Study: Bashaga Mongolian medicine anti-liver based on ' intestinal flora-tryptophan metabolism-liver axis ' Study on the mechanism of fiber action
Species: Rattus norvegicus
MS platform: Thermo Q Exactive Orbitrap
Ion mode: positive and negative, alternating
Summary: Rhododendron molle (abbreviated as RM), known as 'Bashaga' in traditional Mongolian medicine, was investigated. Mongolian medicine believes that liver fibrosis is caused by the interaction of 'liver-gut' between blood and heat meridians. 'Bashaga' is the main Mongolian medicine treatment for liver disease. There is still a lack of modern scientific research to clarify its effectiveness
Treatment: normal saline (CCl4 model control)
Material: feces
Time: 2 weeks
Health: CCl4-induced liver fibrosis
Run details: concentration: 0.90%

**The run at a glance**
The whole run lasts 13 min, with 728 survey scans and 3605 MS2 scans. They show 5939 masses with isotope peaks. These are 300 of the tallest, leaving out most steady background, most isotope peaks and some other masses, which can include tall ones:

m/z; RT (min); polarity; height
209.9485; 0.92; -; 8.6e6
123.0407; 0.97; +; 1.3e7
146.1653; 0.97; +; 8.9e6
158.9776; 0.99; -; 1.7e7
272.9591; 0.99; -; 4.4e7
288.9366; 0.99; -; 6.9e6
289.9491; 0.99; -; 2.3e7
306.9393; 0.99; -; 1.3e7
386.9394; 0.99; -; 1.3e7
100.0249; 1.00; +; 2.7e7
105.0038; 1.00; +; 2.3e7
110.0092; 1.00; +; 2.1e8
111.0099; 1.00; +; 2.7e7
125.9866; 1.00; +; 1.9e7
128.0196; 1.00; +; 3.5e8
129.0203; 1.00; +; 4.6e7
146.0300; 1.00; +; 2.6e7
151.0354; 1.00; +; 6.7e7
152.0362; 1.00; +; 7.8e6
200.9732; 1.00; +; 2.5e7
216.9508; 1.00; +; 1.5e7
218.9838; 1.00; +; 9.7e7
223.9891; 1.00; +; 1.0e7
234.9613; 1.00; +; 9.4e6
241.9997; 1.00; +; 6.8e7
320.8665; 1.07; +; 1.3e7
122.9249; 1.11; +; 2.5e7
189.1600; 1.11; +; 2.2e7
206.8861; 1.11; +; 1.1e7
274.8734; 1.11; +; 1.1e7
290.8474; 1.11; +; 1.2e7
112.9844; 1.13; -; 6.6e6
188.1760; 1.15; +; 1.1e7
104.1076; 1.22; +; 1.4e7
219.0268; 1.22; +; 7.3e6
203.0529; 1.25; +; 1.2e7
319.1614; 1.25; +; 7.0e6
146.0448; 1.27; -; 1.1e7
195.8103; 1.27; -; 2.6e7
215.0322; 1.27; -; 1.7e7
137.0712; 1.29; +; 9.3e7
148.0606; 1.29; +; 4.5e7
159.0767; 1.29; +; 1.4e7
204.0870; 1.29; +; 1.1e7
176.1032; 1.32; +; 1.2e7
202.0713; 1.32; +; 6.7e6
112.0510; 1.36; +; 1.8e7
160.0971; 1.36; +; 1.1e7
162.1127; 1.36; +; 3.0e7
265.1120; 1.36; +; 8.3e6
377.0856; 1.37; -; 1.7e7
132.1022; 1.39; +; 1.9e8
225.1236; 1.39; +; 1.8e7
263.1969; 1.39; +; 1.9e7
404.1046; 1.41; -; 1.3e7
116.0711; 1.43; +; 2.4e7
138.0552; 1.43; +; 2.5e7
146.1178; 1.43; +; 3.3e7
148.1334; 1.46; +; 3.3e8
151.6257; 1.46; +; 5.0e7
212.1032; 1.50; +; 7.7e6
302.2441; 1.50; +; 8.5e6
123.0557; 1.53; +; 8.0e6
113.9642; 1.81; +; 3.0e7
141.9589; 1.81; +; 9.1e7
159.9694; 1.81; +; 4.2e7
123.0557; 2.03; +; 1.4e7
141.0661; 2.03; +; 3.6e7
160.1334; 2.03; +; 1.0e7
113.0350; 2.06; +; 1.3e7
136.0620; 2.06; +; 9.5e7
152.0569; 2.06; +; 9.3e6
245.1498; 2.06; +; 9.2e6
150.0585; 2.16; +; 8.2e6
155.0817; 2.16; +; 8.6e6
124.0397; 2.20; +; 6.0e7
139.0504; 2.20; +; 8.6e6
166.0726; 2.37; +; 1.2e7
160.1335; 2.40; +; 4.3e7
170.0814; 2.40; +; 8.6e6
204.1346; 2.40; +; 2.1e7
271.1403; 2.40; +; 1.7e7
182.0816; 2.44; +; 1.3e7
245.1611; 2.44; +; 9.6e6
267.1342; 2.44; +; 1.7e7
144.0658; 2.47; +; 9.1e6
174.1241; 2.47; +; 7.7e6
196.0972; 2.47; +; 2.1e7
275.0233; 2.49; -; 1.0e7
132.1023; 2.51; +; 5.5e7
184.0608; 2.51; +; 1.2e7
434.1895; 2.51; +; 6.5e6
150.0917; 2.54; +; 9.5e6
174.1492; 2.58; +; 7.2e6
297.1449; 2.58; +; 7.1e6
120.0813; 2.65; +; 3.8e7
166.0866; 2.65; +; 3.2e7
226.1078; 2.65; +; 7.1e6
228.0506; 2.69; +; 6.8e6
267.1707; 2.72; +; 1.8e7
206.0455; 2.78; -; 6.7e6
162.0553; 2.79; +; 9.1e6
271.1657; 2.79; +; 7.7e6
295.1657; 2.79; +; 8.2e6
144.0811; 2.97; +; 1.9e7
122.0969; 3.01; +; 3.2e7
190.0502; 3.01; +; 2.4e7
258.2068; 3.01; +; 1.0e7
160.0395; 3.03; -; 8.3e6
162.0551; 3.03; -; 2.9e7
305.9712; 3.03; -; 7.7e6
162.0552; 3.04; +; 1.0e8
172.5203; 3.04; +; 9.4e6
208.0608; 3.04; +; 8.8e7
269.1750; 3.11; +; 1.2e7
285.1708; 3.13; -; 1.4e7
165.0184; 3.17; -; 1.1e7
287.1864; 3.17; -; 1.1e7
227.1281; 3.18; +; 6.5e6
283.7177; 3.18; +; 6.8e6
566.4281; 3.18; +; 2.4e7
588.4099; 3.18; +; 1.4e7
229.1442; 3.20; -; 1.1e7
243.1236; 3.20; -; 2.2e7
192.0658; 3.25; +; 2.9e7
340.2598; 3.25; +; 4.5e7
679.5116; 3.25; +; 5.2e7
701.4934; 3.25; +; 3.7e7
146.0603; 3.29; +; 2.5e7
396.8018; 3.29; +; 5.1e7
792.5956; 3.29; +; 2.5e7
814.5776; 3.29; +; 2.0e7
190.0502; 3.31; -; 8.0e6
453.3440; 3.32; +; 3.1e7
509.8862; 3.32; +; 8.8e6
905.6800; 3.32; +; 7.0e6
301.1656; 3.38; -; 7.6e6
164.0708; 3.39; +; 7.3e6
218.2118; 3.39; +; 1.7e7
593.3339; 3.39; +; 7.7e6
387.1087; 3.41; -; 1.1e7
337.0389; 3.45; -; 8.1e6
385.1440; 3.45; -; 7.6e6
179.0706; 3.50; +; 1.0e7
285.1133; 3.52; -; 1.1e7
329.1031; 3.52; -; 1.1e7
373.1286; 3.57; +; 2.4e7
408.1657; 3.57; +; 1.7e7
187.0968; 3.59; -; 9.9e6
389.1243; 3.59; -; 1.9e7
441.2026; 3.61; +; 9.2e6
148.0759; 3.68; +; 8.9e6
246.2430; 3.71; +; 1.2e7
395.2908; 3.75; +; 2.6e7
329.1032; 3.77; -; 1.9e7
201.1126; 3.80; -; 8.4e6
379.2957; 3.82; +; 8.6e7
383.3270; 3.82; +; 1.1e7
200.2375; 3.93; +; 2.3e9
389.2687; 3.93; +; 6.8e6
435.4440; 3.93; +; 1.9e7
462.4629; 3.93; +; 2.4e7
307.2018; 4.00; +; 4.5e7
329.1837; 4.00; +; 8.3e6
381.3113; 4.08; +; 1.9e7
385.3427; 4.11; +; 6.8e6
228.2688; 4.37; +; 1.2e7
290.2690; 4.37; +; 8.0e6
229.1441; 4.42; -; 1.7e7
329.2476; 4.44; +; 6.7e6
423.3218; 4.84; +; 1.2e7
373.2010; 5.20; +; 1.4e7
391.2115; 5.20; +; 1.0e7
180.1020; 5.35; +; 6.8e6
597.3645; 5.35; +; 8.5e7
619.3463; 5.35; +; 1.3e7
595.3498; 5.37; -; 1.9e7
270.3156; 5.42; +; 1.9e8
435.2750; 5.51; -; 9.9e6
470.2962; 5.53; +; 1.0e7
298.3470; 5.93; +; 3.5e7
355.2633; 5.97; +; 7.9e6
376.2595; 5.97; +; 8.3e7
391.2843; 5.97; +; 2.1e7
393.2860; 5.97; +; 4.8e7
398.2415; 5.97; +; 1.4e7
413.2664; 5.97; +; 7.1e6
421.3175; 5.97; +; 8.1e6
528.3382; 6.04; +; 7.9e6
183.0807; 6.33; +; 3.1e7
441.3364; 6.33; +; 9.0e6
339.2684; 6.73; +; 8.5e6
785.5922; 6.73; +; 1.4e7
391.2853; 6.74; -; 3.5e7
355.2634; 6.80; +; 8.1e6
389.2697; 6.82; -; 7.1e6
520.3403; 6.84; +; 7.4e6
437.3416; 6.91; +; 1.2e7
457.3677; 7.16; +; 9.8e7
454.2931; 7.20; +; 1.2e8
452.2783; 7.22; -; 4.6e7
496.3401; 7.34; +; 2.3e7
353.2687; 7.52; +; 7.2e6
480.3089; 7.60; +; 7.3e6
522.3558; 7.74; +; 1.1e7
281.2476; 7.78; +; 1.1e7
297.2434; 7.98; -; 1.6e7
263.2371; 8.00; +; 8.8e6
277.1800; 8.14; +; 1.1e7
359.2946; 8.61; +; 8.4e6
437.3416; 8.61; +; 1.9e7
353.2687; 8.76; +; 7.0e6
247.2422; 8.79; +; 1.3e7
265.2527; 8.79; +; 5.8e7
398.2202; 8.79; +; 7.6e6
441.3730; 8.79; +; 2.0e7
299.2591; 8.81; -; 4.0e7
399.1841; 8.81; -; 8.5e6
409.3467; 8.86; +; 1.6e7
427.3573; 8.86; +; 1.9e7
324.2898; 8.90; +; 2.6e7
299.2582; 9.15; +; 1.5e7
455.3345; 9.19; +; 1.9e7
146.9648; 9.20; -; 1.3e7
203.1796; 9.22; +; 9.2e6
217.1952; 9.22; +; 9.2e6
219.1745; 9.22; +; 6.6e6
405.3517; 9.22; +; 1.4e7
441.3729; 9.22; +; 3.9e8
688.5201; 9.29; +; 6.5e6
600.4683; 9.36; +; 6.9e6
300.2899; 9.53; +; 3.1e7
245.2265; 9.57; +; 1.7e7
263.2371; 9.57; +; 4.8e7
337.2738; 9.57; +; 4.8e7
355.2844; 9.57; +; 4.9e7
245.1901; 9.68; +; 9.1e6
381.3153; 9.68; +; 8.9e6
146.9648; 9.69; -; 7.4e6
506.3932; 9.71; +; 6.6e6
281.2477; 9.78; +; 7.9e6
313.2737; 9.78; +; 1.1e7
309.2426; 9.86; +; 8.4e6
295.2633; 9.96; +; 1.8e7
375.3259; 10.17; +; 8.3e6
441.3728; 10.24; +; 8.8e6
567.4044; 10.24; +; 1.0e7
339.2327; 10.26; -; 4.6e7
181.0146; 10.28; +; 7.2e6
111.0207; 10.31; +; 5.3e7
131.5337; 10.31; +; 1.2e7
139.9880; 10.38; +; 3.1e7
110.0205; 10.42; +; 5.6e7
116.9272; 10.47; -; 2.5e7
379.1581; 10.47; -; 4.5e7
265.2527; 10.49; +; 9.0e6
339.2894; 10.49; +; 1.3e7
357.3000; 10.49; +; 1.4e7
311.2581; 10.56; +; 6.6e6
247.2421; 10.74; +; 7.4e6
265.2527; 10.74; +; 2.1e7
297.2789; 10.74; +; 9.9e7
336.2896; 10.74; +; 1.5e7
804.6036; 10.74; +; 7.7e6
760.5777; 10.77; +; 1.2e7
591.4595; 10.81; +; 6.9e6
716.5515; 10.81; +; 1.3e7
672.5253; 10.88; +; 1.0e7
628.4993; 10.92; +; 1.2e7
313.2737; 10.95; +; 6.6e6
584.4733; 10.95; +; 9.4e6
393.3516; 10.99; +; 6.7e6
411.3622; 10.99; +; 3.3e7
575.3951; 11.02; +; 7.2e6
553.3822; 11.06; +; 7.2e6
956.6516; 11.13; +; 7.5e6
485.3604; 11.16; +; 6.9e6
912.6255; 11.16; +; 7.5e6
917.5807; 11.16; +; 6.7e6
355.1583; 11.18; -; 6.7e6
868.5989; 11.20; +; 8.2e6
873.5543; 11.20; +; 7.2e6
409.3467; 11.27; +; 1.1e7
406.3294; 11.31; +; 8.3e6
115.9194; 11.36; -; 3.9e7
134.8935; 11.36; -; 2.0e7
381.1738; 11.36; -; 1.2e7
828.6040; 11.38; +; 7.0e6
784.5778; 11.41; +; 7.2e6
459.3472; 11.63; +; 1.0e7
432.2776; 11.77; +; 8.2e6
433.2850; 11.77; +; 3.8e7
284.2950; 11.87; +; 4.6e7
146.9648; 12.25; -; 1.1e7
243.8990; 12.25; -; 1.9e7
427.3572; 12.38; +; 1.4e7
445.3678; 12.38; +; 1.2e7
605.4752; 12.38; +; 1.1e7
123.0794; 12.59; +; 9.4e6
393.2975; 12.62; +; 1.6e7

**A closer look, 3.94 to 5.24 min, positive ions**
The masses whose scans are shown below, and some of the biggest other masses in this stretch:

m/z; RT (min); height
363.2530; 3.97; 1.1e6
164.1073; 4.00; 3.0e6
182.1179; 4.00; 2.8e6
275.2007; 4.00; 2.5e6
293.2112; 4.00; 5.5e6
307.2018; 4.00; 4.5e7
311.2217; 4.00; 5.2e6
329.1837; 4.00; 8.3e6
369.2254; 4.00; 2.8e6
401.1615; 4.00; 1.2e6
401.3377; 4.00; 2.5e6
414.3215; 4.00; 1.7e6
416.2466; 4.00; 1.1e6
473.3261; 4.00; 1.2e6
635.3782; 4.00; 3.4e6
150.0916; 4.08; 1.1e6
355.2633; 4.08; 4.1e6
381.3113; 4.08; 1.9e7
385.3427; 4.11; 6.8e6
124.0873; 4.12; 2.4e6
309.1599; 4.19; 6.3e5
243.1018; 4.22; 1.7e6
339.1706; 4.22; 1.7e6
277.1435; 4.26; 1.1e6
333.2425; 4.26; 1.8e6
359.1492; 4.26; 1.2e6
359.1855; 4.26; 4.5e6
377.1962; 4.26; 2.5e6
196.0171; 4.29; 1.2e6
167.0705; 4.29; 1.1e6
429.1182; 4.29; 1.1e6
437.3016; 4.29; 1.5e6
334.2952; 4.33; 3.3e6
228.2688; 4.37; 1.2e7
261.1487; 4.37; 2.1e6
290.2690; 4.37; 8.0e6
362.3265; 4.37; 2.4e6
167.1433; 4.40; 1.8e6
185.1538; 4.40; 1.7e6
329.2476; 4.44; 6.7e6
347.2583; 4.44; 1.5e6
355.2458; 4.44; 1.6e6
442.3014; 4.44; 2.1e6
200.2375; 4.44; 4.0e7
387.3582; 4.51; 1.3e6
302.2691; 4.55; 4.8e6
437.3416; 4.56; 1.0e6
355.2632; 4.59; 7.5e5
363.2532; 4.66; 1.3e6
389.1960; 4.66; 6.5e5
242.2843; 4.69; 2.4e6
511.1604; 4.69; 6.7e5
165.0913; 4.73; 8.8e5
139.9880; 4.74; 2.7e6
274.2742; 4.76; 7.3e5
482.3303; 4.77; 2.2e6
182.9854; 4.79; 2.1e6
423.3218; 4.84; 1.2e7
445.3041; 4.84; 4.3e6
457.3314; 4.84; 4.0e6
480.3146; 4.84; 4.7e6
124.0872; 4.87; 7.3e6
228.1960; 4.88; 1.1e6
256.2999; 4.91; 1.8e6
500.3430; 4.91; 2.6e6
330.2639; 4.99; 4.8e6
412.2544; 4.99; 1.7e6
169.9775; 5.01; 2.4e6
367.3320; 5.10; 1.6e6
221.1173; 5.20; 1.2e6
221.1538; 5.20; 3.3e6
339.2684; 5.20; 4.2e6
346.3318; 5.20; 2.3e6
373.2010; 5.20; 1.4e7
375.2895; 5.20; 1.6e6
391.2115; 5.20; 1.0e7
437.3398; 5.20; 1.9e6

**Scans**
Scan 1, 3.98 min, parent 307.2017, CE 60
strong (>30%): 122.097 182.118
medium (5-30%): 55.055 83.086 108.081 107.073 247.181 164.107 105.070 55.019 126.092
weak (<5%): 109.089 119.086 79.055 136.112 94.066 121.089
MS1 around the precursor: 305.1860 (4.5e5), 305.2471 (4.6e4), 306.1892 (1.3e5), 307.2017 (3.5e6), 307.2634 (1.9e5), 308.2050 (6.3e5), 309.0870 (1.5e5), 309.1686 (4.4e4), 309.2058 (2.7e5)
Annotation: Best ion formula, uncertain: C17H27N2O3+.
Assigned peaks:
- m/z 55.019 C3H3O+
- m/z 55.055 C4H7+
- m/z 83.086 C6H11+
- m/z 105.070 C8H9+
- m/z 108.081 C7H10N+
- m/z 122.097 C8H12N+
- m/z 126.092 C7H12NO+
- m/z 164.107 C10H14NO+
- m/z 182.118 C10H16NO2+

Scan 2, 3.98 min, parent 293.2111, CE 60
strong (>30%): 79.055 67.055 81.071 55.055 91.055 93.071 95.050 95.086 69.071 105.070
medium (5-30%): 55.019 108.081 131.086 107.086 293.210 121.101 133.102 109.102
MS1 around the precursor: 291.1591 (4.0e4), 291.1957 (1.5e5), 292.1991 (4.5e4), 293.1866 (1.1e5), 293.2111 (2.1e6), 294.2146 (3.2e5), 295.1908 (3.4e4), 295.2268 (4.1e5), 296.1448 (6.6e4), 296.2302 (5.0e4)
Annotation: Likely formula C18H28O3 ([M+H]+, ion C18H29O3+).
Assigned peaks:
- m/z 55.019 C3H3O+
- m/z 55.055 C4H7+
- m/z 67.055 C5H7+
- m/z 69.071 C5H9+
- m/z 79.055 C6H7+
- m/z 81.071 C6H9+
- m/z 91.055 C7H7+
- m/z 93.071 C7H9+
- m/z 95.050 C6H7O+
- m/z 95.086 C7H11+
- m/z 105.070 C8H9+
- m/z 107.086 C8H11+
- m/z 109.102 C8H13+
- m/z 121.101 C9H13+
- m/z 131.086 C10H11+
- m/z 133.102 C10H13+
- m/z 293.210 C18H29O3+ (precursor)

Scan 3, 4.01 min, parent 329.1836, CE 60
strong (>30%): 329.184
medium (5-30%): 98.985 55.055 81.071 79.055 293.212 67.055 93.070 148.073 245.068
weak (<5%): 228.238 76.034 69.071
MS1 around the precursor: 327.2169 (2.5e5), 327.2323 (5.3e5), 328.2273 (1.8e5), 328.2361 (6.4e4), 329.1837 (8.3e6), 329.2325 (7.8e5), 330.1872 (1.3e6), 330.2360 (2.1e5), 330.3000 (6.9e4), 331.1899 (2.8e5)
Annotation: Elutes with scan 1, and the two masses fit one molecule, C17H26N2O3, as [M+H]+ there and [M+Na]+ here. From this scan alone: Fragments with one fitting formula: 93.070 C7H9+, 81.071 C6H9+, 79.055 C6H7+, 69.071 C5H9+, 67.055 C5H7+.

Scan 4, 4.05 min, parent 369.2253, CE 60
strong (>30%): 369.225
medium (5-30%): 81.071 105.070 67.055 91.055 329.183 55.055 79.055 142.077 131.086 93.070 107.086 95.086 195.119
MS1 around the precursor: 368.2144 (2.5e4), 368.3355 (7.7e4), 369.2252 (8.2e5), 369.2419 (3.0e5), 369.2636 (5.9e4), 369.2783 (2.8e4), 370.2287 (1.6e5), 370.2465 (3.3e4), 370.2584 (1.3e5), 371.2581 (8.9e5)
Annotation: Likely formula C18H34O6 ([M+Na]+, ion C18H34NaO6+). This ion alone may not settle the call.
Assigned peaks:
- m/z 55.055 C4H7+
- m/z 67.055 C5H7+
- m/z 79.055 C6H7+
- m/z 81.071 C6H9+
- m/z 91.055 C7H7+
- m/z 93.070 C7H9+
- m/z 95.086 C7H11+
- m/z 105.070 C8H9+
- m/z 107.086 C8H11+
- m/z 131.086 C10H11+
- m/z 142.077 C11H10+•
- m/z 369.225 C18H34NaO6+ (precursor)

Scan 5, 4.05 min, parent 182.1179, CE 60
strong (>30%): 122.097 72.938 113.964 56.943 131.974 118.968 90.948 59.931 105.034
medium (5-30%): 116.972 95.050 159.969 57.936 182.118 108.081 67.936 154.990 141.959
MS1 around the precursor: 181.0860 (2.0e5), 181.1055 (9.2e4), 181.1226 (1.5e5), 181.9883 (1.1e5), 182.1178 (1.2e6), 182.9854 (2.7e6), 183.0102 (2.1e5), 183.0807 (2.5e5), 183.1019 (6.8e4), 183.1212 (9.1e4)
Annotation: Elutes with scan 1, which has this ion among its fragments, so it may be a piece broken off in the ion source. Going by this scan only: Best ion formula, uncertain: C10H16NO2+. Some main peaks are unassigned, so the spectrum may be mixed.

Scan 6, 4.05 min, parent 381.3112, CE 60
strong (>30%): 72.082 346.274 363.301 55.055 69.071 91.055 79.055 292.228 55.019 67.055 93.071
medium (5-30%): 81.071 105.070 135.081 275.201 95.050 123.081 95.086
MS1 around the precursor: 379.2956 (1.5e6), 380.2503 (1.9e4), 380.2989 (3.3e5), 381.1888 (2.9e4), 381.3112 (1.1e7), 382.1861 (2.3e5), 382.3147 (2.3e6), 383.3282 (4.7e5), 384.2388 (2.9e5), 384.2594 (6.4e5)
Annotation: Best ion formula, uncertain: C22H41N2O3+.
Assigned peaks:
- m/z 55.019 C3H3O+
- m/z 55.055 C4H7+
- m/z 67.055 C5H7+
- m/z 69.071 C5H9+
- m/z 72.082 C4H10N+
- m/z 79.055 C6H7+
- m/z 81.071 C6H9+
- m/z 91.055 C7H7+
- m/z 93.071 C7H9+
- m/z 95.050 C6H7O+
- m/z 95.086 C7H11+
- m/z 105.070 C8H9+
- m/z 123.081 C8H11O+
- m/z 135.081 C9H11O+
- m/z 292.228 C18H30NO2+ loss of C4H11NO

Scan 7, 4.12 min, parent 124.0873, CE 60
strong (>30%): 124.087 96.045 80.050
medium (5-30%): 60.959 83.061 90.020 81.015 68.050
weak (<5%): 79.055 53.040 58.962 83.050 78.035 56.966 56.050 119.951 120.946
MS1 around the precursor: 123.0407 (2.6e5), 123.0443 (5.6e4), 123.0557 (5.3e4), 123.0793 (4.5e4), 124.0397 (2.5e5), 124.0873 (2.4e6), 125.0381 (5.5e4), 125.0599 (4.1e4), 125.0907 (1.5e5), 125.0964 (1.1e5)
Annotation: The ion is C6H10N3+. This scan alone may not settle the call.

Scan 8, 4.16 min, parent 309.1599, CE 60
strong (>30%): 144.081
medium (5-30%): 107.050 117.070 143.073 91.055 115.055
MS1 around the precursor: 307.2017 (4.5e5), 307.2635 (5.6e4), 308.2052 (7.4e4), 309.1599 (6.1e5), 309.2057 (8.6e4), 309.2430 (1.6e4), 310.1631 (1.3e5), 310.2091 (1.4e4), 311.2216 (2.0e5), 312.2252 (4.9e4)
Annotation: Likely formula C19H20N2O2 ([M+H]+, ion C19H21N2O2+). Class: Indoles and derivatives.
Ranked candidates for C19H20N2O2 [M+H]+:
- 3-(4-hydroxyphenyl)-N-[2-(1H-indol-3-yl)ethyl]propanamide, O=C(CCc1ccc(O)cc1)NCCc1c[nH]c2ccccc12 (in silico) (0.17)
- other (0.83)
Assigned peaks:
- m/z 91.055 C7H7+
- m/z 107.050 C7H7O+
- m/z 115.055 C9H7+
- m/z 117.070 C9H9+
- m/z 144.081 C10H10N+

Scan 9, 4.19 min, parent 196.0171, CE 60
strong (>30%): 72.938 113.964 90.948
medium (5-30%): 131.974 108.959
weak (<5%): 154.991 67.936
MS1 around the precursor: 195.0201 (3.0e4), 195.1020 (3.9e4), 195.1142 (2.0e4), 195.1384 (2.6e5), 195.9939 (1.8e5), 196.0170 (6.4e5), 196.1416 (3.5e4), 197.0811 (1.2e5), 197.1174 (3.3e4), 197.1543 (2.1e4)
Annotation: Reads as inorganic or metal-containing ion.

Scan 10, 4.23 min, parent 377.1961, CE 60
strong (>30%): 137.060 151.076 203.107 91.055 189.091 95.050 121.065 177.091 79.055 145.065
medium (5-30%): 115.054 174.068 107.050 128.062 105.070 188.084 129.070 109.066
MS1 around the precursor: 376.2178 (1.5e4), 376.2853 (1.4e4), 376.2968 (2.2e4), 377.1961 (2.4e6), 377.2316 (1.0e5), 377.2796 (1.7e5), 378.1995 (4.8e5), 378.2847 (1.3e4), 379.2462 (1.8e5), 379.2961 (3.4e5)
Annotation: Likely formula C21H28O6 ([M+H]+, ion C21H29O6+).
Ranked candidates for C21H28O6 [M+H]+:
- 1,2-bis(3,4-dimethoxyphenyl)pentane-1,5-diol, COc1ccc(C(O)C(CCCO)c2ccc(OC)c(OC)c2)cc1OC (0.15)
- other (0.85)
Assigned peaks:
- m/z 79.055 C6H7+
- m/z 91.055 C7H7+
- m/z 95.050 C6H7O+
- m/z 105.070 C8H9+
- m/z 107.050 C7H7O+
- m/z 109.066 C7H9O+
- m/z 115.054 C9H7+
- m/z 121.065 C8H9O+
- m/z 128.062 C10H8+•
- m/z 129.070 C10H9+
- m/z 137.060 C8H9O2+
- m/z 145.065 C10H9O+
- m/z 151.076 C9H11O2+
- m/z 174.068 C11H10O2+•
- m/z 177.091 C11H13O2+
- m/z 188.084 C12H12O2+•
- m/z 189.091 C12H13O2+
- m/z 203.107 C13H15O2+

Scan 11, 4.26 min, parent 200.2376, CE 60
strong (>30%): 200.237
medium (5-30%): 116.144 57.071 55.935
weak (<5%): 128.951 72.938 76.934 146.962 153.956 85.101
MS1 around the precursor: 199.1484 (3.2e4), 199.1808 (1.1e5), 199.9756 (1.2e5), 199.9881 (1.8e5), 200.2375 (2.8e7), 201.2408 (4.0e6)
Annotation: The ion is C13H30N+. Class: Organonitrogen compounds.
Assigned peaks:
- m/z 57.071 C4H9+
- m/z 85.101 C6H13+
- m/z 116.144 C7H18N+ loss of C6H12
- m/z 200.237 C13H30N+ (precursor)

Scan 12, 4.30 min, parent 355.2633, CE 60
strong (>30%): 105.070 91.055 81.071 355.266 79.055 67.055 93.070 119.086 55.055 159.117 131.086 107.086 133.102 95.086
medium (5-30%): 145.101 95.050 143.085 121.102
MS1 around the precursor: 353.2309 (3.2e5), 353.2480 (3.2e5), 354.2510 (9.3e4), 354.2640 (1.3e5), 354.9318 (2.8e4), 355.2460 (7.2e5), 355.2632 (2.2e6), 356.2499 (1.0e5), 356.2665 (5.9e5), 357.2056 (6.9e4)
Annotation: The ion is C24H35O2+. Class: Steroids and steroid derivatives.
Assigned peaks:
- m/z 55.055 C4H7+
- m/z 67.055 C5H7+
- m/z 79.055 C6H7+
- m/z 81.071 C6H9+
- m/z 91.055 C7H7+
- m/z 93.070 C7H9+
- m/z 95.050 C6H7O+
- m/z 95.086 C7H11+
- m/z 105.070 C8H9+
- m/z 107.086 C8H11+
- m/z 119.086 C9H11+
- m/z 121.102 C9H13+
- m/z 131.086 C10H11+
- m/z 133.102 C10H13+
- m/z 143.085 C11H11+
- m/z 145.101 C11H13+
- m/z 159.117 C12H15+
- m/z 355.266 C24H35O2+ (precursor)

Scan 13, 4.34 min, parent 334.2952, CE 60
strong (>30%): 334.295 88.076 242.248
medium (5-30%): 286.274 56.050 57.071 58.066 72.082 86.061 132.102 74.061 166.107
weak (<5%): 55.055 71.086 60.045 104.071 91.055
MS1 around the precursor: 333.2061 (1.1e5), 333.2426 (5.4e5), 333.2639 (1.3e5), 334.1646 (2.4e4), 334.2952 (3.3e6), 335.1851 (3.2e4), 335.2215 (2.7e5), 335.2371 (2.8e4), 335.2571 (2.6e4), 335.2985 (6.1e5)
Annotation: The ion is C18H40NO4+. Class: Organonitrogen compounds.
Assigned peaks:
- m/z 55.055 C4H7+
- m/z 56.050 C3H6N+
- m/z 57.071 C4H9+
- m/z 58.066 C3H8N+
- m/z 60.045 C2H6NO+
- m/z 71.086 C5H11+
- m/z 72.082 C4H10N+
- m/z 74.061 C3H8NO+
- m/z 86.061 C4H8NO+
- m/z 88.076 C4H10NO+
- m/z 132.102 C6H14NO2+
- m/z 166.107 C6H16NO4+
- m/z 334.295 C18H40NO4+ (precursor)

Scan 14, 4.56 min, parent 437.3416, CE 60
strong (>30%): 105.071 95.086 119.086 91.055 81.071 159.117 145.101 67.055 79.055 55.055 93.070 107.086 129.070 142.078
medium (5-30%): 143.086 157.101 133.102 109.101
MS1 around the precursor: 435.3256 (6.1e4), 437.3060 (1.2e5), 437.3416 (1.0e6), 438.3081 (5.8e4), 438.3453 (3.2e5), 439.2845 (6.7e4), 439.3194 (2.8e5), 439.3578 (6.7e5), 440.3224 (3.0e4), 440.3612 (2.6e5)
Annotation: The ion is C30H45O2+. Class: Prenol lipids.
Assigned peaks:
- m/z 55.055 C4H7+
- m/z 67.055 C5H7+
- m/z 79.055 C6H7+
- m/z 81.071 C6H9+
- m/z 91.055 C7H7+
- m/z 93.070 C7H9+
- m/z 95.086 C7H11+
- m/z 105.071 C8H9+
- m/z 107.086 C8H11+
- m/z 109.101 C8H13+
- m/z 119.086 C9H11+
- m/z 129.070 C10H9+
- m/z 133.102 C10H13+
- m/z 142.078 C11H10+•
- m/z 143.086 C11H11+
- m/z 145.101 C11H13+
- m/z 157.101 C12H13+
- m/z 159.117 C12H15+

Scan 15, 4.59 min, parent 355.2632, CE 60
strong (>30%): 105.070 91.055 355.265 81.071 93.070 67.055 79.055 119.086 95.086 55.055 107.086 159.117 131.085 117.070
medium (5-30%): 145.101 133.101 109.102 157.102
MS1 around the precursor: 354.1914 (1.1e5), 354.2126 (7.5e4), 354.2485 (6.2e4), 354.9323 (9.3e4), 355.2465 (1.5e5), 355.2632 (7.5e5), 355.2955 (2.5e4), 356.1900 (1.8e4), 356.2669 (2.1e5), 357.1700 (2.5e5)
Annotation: The ion is C24H35O2+. Class: Steroids and steroid derivatives.
Assigned peaks:
- m/z 55.055 C4H7+
- m/z 67.055 C5H7+
- m/z 79.055 C6H7+
- m/z 81.071 C6H9+
- m/z 91.055 C7H7+
- m/z 93.070 C7H9+
- m/z 95.086 C7H11+
- m/z 105.070 C8H9+
- m/z 107.086 C8H11+
- m/z 109.102 C8H13+
- m/z 117.070 C9H9+
- m/z 119.086 C9H11+
- m/z 131.085 C10H11+
- m/z 133.101 C10H13+
- m/z 145.101 C11H13+
- m/z 157.102 C12H13+
- m/z 355.265 C24H35O2+ (precursor)

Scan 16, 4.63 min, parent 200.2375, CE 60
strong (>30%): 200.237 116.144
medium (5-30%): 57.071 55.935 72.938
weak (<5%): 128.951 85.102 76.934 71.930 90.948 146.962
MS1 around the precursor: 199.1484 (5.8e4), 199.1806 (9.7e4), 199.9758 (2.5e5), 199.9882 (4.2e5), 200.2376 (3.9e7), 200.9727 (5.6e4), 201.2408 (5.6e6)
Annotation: The ion is C13H30N+. Class: Organonitrogen compounds.
Assigned peaks:
- m/z 57.071 C4H9+
- m/z 85.102 C6H13+
- m/z 116.144 C7H18N+ loss of C6H12
- m/z 200.237 C13H30N+ (precursor)

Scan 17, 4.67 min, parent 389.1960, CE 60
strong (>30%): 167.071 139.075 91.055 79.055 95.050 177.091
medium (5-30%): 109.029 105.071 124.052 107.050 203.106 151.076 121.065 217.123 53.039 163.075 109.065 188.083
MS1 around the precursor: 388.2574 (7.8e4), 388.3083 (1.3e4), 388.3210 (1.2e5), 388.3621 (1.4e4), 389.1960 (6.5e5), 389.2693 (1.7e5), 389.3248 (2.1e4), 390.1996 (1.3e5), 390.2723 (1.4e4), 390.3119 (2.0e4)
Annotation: The ion is C22H29O6+.
Assigned peaks:
- m/z 53.039 C4H5+
- m/z 79.055 C6H7+
- m/z 91.055 C7H7+
- m/z 95.050 C6H7O+
- m/z 105.071 C8H9+
- m/z 107.050 C7H7O+
- m/z 109.029 C6H5O2+
- m/z 109.065 C7H9O+
- m/z 121.065 C8H9O+
- m/z 124.052 C7H8O2+•
- m/z 139.075 C8H11O2+
- m/z 151.076 C9H11O2+
- m/z 163.075 C10H11O2+
- m/z 167.071 C9H11O3+
- m/z 177.091 C11H13O2+
- m/z 188.083 C12H12O2+•
- m/z 217.123 C14H17O2+

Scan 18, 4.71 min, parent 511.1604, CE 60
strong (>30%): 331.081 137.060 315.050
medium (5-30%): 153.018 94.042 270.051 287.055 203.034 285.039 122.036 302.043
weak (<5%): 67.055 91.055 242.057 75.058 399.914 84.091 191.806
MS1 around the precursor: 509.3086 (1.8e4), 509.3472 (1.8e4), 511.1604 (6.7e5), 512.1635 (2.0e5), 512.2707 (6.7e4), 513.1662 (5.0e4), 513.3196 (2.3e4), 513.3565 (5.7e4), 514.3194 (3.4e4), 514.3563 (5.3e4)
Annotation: Likely formula C27H26O10 ([M+H]+, ion C27H27O10+).

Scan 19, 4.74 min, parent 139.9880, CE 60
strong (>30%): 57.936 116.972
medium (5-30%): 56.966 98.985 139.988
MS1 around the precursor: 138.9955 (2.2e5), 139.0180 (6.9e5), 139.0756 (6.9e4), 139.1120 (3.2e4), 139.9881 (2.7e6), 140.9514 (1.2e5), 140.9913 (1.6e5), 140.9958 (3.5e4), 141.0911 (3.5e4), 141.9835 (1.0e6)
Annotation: Reads as inorganic or metal-containing ion.

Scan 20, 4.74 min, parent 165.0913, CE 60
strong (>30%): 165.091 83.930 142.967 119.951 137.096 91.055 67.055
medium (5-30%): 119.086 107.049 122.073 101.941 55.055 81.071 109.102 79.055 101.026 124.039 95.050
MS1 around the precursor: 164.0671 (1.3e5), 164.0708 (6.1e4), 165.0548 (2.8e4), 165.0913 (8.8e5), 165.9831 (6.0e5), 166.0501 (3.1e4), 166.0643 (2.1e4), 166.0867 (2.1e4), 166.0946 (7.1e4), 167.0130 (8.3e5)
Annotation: The ion is C10H13O2+.
Ranked candidates for C10H12O2 [M+H]+:
- Duroquinone, CC1=C(C)C(=O)C(C)=C(C)C1=O (0.25)
- CC1=C2CCC(C)C=C2OC1=O (0.03)
- other (0.72)
Assigned peaks:
- m/z 55.055 C4H7+
- m/z 67.055 C5H7+ loss of C5H6O2
- m/z 79.055 C6H7+ loss of C4H6O2
- m/z 81.071 C6H9+ loss of C4H4O2
- m/z 91.055 C7H7+ loss of C3H6O2
- m/z 95.050 C6H7O+ loss of C4H6O
- m/z 107.049 C7H7O+ loss of C3H6O
- m/z 109.102 C8H13+ loss of C2O2
- m/z 119.086 C9H11+ loss of CH2O2
- m/z 122.073 C8H10O+•
- m/z 137.096 C9H13O+ loss of CO
- m/z 165.091 C10H13O2+ (precursor)

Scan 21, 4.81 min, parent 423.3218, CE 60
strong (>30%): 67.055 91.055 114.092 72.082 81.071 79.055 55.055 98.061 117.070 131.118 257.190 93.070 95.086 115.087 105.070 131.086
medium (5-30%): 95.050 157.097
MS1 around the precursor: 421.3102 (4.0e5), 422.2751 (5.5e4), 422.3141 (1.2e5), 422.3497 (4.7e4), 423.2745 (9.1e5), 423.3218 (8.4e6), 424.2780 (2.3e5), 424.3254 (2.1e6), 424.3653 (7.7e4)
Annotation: Best ion formula, uncertain: C24H43N2O4+.
Assigned peaks:
- m/z 55.055 C4H7+
- m/z 67.055 C5H7+
- m/z 72.082 C4H10N+
- m/z 79.055 C6H7+
- m/z 81.071 C6H9+
- m/z 91.055 C7H7+
- m/z 93.070 C7H9+
- m/z 95.050 C6H7O+
- m/z 95.086 C7H11+
- m/z 98.061 C5H8NO+
- m/z 105.070 C8H9+
- m/z 114.092 C6H12NO+
- m/z 115.087 C5H11N2O+
- m/z 117.070 C9H9+
- m/z 131.086 C10H11+
- m/z 131.118 C6H15N2O+
- m/z 157.097 C7H13N2O2+

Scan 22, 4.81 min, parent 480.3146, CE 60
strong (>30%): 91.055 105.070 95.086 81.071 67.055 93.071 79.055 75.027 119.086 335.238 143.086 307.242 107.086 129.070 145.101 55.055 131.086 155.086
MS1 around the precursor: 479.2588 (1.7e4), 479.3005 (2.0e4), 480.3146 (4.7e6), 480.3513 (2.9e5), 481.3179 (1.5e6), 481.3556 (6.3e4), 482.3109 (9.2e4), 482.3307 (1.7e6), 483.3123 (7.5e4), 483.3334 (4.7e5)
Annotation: Likely formula C27H45NO4S ([M+H]+, ion C27H46NO4S+).
Ranked candidates for C27H45NO4S [M+H]+:
- CSCCNC(=O)CCC(C)C1CCC2C3C(O)CC4CC(O)CCC4(C)C3CC(=O)C12C (in silico) (0.16)
- CSCCNC(=O)CCC(C)C1CCC2C3C(=O)C(O)C4CC(O)CCC4(C)C3CCC12C (in silico) (0.04)
- other (0.80)
Assigned peaks:
- m/z 55.055 C4H7+
- m/z 67.055 C5H7+
- m/z 75.027 C3H7S+
- m/z 79.055 C6H7+
- m/z 81.071 C6H9+
- m/z 91.055 C7H7+
- m/z 93.071 C7H9+
- m/z 95.086 C7H11+
- m/z 105.070 C8H9+
- m/z 107.086 C8H11+
- m/z 119.086 C9H11+
- m/z 129.070 C10H9+
- m/z 131.086 C10H11+
- m/z 143.086 C11H11+
- m/z 145.101 C11H13+
- m/z 155.086 C12H11+
- m/z 335.238 C24H31O+

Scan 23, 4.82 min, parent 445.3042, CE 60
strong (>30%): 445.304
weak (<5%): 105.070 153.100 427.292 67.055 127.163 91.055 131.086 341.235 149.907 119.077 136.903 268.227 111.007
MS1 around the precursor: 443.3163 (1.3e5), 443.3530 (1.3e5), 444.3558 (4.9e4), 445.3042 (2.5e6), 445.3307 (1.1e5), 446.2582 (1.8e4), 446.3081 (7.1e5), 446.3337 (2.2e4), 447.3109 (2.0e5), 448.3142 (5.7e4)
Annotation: Best ion formula, uncertain: C24H42N2NaO4+.
Assigned peaks:
- m/z 67.055 C5H7+
- m/z 91.055 C7H7+
- m/z 105.070 C8H9+
- m/z 111.007 C3H4NaO3+
- m/z 131.086 C10H11+
- m/z 153.100 C6H14N2NaO+
- m/z 341.235 C20H32NNaO2+•
- m/z 445.304 C24H42N2NaO4+ (precursor)

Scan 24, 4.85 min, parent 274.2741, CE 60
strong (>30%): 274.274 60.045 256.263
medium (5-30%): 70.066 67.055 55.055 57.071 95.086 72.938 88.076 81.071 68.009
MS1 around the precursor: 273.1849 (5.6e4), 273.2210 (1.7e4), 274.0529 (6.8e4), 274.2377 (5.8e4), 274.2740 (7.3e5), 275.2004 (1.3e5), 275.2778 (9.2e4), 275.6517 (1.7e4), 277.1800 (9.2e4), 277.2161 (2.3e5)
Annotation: The ion is C16H36NO2+.
Ranked candidates for C16H32O2 [M+NH4]+:
- Palmitic acid, CCCCCCCCCCCCCCCC(=O)O (0.21)
- other (0.79)
Assigned peaks:
- m/z 55.055 C4H7+
- m/z 57.071 C4H9+
- m/z 60.045 C2H6NO+
- m/z 67.055 C5H7+
- m/z 70.066 C4H8N+
- m/z 81.071 C6H9+
- m/z 88.076 C4H10NO+
- m/z 95.086 C7H11+
- m/z 274.274 C16H36NO2+ (precursor)

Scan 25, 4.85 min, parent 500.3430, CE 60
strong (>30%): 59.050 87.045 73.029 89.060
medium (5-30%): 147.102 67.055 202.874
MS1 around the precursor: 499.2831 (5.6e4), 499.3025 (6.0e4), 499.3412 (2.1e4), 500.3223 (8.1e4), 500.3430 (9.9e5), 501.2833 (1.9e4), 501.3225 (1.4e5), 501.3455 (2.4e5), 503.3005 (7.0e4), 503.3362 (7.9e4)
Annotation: Fragments with one fitting formula: 89.060 C4H9O2+, 87.045 C4H7O2+, 67.055 C5H7+. Often a marker: 89.060 (polyethylene glycol unit); isomers are possible.

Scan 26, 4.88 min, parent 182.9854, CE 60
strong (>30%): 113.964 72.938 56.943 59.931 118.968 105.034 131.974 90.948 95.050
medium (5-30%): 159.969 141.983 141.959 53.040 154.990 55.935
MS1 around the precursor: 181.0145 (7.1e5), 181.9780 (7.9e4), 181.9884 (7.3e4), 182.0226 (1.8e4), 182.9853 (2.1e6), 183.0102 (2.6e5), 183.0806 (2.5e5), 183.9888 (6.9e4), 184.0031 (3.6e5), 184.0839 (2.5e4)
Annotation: Reads as inorganic or metal-containing ion.

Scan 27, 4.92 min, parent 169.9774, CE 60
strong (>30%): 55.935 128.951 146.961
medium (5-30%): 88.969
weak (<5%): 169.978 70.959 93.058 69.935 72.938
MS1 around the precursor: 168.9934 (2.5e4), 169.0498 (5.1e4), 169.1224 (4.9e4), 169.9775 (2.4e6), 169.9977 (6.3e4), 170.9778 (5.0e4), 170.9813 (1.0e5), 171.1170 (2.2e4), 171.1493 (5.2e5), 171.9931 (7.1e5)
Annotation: Reads as inorganic or metal-containing ion.

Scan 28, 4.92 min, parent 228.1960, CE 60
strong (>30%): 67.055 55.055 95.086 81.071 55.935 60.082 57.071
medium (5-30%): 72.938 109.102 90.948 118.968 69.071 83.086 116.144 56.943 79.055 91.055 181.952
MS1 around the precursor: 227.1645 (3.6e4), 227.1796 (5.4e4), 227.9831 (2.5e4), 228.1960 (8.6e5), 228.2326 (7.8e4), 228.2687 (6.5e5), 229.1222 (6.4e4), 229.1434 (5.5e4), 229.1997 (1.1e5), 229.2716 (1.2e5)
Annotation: The ion is C13H26NO2+.
Assigned peaks:
- m/z 55.055 C4H7+
- m/z 57.071 C4H9+
- m/z 60.082 C3H10N+
- m/z 67.055 C5H7+
- m/z 69.071 C5H9+
- m/z 79.055 C6H7+
- m/z 81.071 C6H9+
- m/z 83.086 C6H11+
- m/z 91.055 C7H7+
- m/z 95.086 C7H11+
- m/z 109.102 C8H13+
- m/z 116.144 C7H18N+

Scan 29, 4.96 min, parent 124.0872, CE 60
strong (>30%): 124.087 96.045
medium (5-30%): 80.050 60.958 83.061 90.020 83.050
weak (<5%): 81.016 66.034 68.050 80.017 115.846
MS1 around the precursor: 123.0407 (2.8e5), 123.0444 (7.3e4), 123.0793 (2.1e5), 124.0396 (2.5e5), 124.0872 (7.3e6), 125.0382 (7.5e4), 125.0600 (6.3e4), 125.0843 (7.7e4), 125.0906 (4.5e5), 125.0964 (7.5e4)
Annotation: Best ion formula, uncertain: C6H10N3+. The call may need more than this one scan.

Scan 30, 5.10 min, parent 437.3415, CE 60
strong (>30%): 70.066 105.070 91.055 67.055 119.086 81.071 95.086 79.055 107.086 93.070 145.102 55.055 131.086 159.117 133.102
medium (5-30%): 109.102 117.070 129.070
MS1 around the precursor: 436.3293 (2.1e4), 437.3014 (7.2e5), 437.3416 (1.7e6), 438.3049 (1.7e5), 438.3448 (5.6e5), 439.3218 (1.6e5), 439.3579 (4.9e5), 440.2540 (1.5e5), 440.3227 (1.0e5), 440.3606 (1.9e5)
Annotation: Fragments with one fitting formula: 145.102 C11H13+, 133.102 C10H13+, 131.086 C10H11+, 129.070 C10H9+, 119.086 C9H11+, 117.070 C9H9+, 109.102 C8H13+, 107.086 C8H11+, 105.070 C8H9+, 95.086 C7H11+, 93.070 C7H9+, 91.055 C7H7+, 81.071 C6H9+, 79.055 C6H7+, 70.066 C4H8N+, 67.055 C5H7+. Often a marker: 91.055 (benzyl or tropylium), 70.066 (proline immonium); isomers are possible.

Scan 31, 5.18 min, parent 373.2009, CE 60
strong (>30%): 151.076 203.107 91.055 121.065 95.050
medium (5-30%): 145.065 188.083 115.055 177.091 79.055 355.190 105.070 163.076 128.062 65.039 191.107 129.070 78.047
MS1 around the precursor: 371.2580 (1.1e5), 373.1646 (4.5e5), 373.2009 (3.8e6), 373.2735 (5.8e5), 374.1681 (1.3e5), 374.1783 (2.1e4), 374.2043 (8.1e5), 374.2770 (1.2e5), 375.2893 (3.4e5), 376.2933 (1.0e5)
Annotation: The ion is C22H29O5+.
Assigned peaks:
- m/z 65.039 C5H5+
- m/z 78.047 C6H6+•
- m/z 79.055 C6H7+
- m/z 91.055 C7H7+
- m/z 95.050 C6H7O+
- m/z 105.070 C8H9+
- m/z 115.055 C9H7+
- m/z 121.065 C8H9O+
- m/z 128.062 C10H8+•
- m/z 129.070 C10H9+
- m/z 145.065 C10H9O+
- m/z 151.076 C9H11O2+
- m/z 163.076 C10H11O2+
- m/z 177.091 C11H13O2+
- m/z 188.083 C12H12O2+•
- m/z 191.107 C12H15O2+
- m/z 203.107 C13H15O2+

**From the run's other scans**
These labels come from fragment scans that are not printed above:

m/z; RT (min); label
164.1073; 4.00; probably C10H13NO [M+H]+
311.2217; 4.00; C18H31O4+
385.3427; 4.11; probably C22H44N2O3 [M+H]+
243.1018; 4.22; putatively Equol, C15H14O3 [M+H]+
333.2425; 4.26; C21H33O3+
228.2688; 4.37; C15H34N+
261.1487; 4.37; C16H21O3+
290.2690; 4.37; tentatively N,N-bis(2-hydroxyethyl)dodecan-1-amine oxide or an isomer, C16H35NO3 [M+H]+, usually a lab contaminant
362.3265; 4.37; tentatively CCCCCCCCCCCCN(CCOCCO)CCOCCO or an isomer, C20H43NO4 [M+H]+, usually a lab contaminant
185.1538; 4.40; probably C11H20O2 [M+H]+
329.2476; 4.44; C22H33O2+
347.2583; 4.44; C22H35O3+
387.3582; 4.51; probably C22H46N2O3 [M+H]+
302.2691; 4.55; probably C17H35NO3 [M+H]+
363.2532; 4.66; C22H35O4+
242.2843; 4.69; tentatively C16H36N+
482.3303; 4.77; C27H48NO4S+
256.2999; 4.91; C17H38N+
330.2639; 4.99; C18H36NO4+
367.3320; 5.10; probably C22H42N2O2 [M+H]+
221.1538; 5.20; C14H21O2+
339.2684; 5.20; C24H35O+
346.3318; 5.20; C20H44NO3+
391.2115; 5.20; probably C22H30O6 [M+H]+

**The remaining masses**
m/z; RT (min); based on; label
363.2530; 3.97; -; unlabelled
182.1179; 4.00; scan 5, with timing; C10H16NO2+, probably an in-source fragment of the molecule that gives 307.2018 (tentatively C17H26N2O3)
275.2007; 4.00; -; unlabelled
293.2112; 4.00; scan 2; probably C18H28O3 [M+H]+
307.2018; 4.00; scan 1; tentatively C17H27N2O3+, which with 329.1837, 635.3782 and 182.1179 fits [M+H]+ of C17H26N2O3
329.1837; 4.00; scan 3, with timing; probably [M+Na]+ of the molecule that gives 307.2018 (tentatively C17H26N2O3)
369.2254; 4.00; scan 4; probably C18H34O6 [M+Na]+
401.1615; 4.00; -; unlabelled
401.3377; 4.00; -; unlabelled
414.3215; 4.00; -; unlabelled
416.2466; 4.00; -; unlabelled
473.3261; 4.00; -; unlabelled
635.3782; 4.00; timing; probably [2M+Na]+ of the molecule that gives 307.2018 (tentatively C17H26N2O3)
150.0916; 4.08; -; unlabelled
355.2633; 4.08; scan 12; C24H35O2+
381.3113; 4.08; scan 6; tentatively C22H41N2O3+
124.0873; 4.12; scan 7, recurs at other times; probably C6H10N3+ (perhaps background, or a peak's tail)
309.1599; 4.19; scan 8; probably C19H20N2O2 [M+H]+
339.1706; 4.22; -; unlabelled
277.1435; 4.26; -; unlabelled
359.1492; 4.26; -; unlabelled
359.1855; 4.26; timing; probably [M+H-H2O]+ of the molecule that gives 377.1962 (C21H28O6)
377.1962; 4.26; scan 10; probably C21H28O6 [M+H]+
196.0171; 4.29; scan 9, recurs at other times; probably an inorganic or metal-containing ion (perhaps background, or a peak's tail)
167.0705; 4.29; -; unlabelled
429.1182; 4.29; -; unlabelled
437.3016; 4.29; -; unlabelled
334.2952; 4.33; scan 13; C18H40NO4+
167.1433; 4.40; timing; probably [M+H-H2O]+ of the molecule that gives 185.1538 (C11H20O2)
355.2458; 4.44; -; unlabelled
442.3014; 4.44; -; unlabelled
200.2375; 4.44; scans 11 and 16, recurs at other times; C13H30N+ (perhaps background, or a peak's tail)
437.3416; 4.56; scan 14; C30H45O2+
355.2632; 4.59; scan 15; C24H35O2+
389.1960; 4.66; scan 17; C22H29O6+
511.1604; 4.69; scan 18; probably C27H26O10 [M+H]+
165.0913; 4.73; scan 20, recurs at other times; C10H13O2+ (perhaps background, or a peak's tail)
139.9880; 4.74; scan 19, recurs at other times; probably an inorganic or metal-containing ion (perhaps background, or a peak's tail)
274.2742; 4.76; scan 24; C16H36NO2+
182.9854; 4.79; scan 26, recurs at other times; probably an inorganic or metal-containing ion (perhaps background, or a peak's tail)
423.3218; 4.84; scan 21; tentatively C24H43N2O4+
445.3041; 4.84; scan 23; tentatively C24H42N2NaO4+
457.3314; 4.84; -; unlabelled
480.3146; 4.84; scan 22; probably C27H45NO4S [M+H]+
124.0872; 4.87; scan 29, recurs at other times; tentatively C6H10N3+ (perhaps background, or a peak's tail)
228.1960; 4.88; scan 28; C13H26NO2+
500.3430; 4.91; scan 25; unlabelled
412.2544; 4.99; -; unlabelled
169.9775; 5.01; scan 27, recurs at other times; probably an inorganic or metal-containing ion (perhaps background, or a peak's tail)
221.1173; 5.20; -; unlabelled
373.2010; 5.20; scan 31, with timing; probably [M+H-H2O]+ of the molecule that gives 391.2115 (C22H30O6)
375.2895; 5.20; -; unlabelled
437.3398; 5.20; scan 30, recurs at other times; unlabelled (perhaps background, or a peak's tail)

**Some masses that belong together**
- At 4.00 min, 4 masses probably come from one molecule, C17H26N2O3: 307.2018 [M+H]+, 329.1837 [M+Na]+, 635.3782 [2M+Na]+ and 182.1179 fragment.
- At 4.26 min, 2 masses probably come from one molecule, C21H28O6: 377.1962 [M+H]+ and 359.1855 [M+H-H2O]+.
- At 4.40 min, 2 masses probably come from one molecule, C11H20O2: 185.1538 [M+H]+ and 167.1433 [M+H-H2O]+.
- At 5.20 min, 2 masses probably come from one molecule, C22H30O6: 391.2115 [M+H]+ and 373.2010 [M+H-H2O]+.